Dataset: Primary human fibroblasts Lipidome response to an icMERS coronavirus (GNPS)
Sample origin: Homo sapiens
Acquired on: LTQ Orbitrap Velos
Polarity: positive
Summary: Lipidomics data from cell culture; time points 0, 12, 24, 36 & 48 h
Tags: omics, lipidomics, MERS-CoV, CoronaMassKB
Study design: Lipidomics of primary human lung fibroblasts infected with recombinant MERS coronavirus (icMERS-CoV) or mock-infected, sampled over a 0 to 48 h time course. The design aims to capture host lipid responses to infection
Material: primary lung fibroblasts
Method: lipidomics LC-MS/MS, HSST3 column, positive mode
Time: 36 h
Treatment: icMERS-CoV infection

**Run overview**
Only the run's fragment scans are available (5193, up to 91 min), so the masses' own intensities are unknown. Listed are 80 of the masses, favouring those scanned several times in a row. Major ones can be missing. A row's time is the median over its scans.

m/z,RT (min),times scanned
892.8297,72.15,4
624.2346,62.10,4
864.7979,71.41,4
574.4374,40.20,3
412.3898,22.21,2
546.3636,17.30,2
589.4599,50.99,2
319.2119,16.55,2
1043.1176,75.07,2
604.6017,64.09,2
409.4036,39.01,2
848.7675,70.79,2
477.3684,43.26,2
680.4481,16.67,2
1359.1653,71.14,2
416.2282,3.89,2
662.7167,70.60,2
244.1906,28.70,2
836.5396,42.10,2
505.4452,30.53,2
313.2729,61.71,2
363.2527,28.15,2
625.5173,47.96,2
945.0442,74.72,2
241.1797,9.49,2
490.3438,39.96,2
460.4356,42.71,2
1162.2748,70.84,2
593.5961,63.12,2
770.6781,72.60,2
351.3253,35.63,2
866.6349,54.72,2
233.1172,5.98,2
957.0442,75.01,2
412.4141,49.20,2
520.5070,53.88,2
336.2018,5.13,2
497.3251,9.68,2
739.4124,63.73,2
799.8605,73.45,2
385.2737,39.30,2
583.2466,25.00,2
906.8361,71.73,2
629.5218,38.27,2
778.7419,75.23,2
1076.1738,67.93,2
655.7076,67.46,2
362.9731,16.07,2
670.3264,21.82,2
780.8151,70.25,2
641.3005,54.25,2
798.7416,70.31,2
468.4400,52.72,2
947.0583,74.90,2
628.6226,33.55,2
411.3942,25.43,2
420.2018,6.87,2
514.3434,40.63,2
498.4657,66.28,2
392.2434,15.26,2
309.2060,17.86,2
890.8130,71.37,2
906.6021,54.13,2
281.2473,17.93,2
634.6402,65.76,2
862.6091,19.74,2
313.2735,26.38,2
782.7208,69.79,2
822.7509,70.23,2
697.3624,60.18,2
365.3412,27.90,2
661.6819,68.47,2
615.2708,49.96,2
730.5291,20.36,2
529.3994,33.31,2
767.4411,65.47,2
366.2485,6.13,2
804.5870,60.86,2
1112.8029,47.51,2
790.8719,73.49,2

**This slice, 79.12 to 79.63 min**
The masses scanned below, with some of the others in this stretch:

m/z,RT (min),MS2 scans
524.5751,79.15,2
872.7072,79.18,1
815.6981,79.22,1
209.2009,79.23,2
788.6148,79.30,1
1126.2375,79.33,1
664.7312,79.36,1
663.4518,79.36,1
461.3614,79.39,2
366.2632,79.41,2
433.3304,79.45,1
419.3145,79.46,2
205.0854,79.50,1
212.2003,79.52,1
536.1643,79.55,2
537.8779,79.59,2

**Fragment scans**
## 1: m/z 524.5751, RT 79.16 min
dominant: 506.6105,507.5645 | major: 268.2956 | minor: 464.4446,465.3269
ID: Ion formula probably C35H74NO+.

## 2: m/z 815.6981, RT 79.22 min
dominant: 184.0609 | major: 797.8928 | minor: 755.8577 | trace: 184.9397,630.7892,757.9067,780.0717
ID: Ion formula probably C47H96N2O6P+.

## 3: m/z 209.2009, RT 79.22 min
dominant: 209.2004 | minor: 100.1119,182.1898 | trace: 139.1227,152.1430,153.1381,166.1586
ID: Likely formula C13H24N2 ([M+H]+, ion C13H25N2+).
Peak formulas, by exact mass:
  100.1119: C6H14N+
  139.1227: C8H15N2+ (loss of C5H10)
  152.1430: C10H18N+ (loss of C3H7N)
  153.1381: C9H17N2+ (loss of C4H8)
  166.1586: C11H20N+ (loss of C2H5N)
  182.1898: C12H24N+ (loss of HCN)
  209.2004: C13H25N2+ (precursor)

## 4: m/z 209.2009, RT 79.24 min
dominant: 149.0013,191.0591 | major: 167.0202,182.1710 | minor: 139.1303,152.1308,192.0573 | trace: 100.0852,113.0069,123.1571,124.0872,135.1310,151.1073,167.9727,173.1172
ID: Ion formula C13H25N2+; adduct and structure open. A better scan would help confirm this. Some main peaks are unassigned, so the spectrum may be mixed.

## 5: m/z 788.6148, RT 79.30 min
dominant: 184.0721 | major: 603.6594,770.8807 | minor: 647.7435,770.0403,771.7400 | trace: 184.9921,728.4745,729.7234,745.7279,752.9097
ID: Lipid: PC 36:1 (C44H86NO8P, [M+H]+).
Peak formulas, by exact mass:
  184.0721: C5H15NO4P+

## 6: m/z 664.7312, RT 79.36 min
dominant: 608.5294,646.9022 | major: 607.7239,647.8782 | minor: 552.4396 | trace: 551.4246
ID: Reads as inorganic or metal-containing ion. A better scan would help confirm this.

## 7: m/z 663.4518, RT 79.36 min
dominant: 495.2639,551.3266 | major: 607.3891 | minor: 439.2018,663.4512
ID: Likely Tris(2,4-di-tert-butylphenyl)phosphate, CC(C)(C)c1ccc(OP(=O)(Oc2ccc(C(C)(C)C)cc2C(C)(C)C)Oc2ccc(C(C)(C)C)cc2C(C)(C)C)c(C(C)(C)C)c1 or a close isomer (C42H63O4P, [M+H]+). Likely class: Organic phosphoric acids and derivatives.
Peak formulas, by exact mass:
  439.2018: C26H32O4P+
  495.2639: C30H40O4P+
  551.3266: C34H48O4P+
  607.3891: C38H56O4P+ (loss of C4H8)
  663.4512: C42H64O4P+ (precursor)
Structure candidates for C42H63O4P [M+H]+, most likely first:
  Tris(2,4-di-tert-butylphenyl)phosphate, CC(C)(C)c1ccc(OP(=O)(Oc2ccc(C(C)(C)C)cc2C(C)(C)C)Oc2ccc(C(C)(C)C)cc2C(C)(C)C)c(C(C)(C)C)c1 49%
  tris(3,5-ditert-butylphenyl) phosphate, CC(C)(C)c1cc(OP(=O)(Oc2cc(C(C)(C)C)cc(C(C)(C)C)c2)Oc2cc(C(C)(C)C)cc(C(C)(C)C)c2)cc(C(C)(C)C)c1 4%
  other 47%

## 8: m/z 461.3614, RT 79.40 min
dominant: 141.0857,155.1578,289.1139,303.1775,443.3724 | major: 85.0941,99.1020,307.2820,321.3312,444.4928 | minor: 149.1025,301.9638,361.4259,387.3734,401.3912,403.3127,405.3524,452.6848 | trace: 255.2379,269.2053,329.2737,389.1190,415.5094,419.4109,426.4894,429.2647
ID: Ion formula C29H49O4+; adduct and structure open. A better scan would help confirm this. Some main peaks are unassigned, so the spectrum may be mixed.

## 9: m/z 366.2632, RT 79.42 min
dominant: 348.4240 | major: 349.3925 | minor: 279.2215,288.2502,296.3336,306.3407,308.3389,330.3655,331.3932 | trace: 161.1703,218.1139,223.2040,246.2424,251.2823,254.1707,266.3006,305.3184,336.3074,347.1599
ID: Ion formula probably C21H36NO4+. A better scan would help confirm this. Some main peaks are unassigned, so the spectrum may be mixed.

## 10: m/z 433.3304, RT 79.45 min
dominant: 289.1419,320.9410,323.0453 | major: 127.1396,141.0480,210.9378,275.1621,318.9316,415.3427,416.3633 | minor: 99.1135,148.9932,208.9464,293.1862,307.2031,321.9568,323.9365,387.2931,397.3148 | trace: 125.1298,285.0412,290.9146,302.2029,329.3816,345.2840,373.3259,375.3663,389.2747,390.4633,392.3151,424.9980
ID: Ion formula probably C27H45O4+. Some main peaks are unassigned, so the spectrum may be mixed.

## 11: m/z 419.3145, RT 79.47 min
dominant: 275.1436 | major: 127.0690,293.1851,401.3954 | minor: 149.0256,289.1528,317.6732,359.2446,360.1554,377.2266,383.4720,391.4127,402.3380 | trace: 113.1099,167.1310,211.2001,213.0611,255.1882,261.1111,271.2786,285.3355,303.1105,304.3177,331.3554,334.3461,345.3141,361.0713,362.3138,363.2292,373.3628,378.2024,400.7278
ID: Ion formula probably C26H43O4+. A better scan would help confirm this. Some main peaks are unassigned, so the spectrum may be mixed.

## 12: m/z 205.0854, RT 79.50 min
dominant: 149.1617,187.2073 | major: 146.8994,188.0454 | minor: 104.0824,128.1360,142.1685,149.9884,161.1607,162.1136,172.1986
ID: Ion formula probably C12H13O3+. Some main peaks are unassigned, so the spectrum may be mixed.

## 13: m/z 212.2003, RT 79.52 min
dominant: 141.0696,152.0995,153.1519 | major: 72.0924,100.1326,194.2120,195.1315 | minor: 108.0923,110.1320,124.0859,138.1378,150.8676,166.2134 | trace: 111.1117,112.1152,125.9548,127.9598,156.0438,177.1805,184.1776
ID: Ion formula probably C13H26NO+. Some main peaks are unassigned, so the spectrum may be mixed.

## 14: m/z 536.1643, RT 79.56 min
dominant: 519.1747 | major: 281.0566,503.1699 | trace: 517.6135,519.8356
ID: Reads as siloxane background ion. A better scan would help confirm this.

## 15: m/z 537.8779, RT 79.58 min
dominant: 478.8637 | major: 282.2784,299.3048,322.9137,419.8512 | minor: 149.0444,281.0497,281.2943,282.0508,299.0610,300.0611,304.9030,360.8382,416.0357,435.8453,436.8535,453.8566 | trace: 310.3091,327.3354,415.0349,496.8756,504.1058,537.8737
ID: Reads as inorganic or metal-containing ion.

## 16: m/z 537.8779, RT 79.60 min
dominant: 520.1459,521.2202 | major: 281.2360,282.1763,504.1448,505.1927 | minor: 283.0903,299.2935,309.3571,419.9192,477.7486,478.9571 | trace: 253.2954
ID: Reads as inorganic or metal-containing ion. A better scan would help confirm this.

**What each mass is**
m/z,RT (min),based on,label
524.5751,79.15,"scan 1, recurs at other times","tentatively C35H74NO+ (perhaps background, or a peak's tail)"
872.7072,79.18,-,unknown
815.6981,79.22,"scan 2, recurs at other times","tentatively C47H96N2O6P+ (perhaps background, or a peak's tail)"
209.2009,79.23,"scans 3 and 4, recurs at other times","probably C13H24N2 [M+H]+ (perhaps background, or a peak's tail)"
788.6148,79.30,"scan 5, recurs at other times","PC 36:1, C44H86NO8P [M+H]+ (perhaps background, or a peak's tail)"
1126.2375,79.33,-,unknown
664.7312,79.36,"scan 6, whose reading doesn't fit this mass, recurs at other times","unknown (perhaps background, or a peak's tail)"
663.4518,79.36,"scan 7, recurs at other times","likely Tris(2,4-di-tert-butylphenyl)phosphate or an isomer, C42H63O4P [M+H]+, usually a lab contaminant (perhaps background, or a peak's tail)"
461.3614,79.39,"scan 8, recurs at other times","probably C29H49O4+ (the spectrum may be mixed) (perhaps background, or a peak's tail)"
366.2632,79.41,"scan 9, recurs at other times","tentatively C21H36NO4+ (the spectrum may be mixed) (perhaps background, or a peak's tail)"
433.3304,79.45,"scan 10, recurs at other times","tentatively C27H45O4+ (the spectrum may be mixed) (perhaps background, or a peak's tail)"
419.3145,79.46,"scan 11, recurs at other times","tentatively C26H43O4+ (the spectrum may be mixed) (perhaps background, or a peak's tail)"
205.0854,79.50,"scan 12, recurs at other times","tentatively C12H13O3+ (the spectrum may be mixed) (perhaps background, or a peak's tail)"
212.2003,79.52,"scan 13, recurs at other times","tentatively C13H26NO+ (the spectrum may be mixed) (perhaps background, or a peak's tail)"
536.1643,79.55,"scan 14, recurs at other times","probably a siloxane background ion (perhaps background, or a peak's tail)"
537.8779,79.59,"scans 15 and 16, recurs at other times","probably an inorganic or metal-containing ion (perhaps background, or a peak's tail)"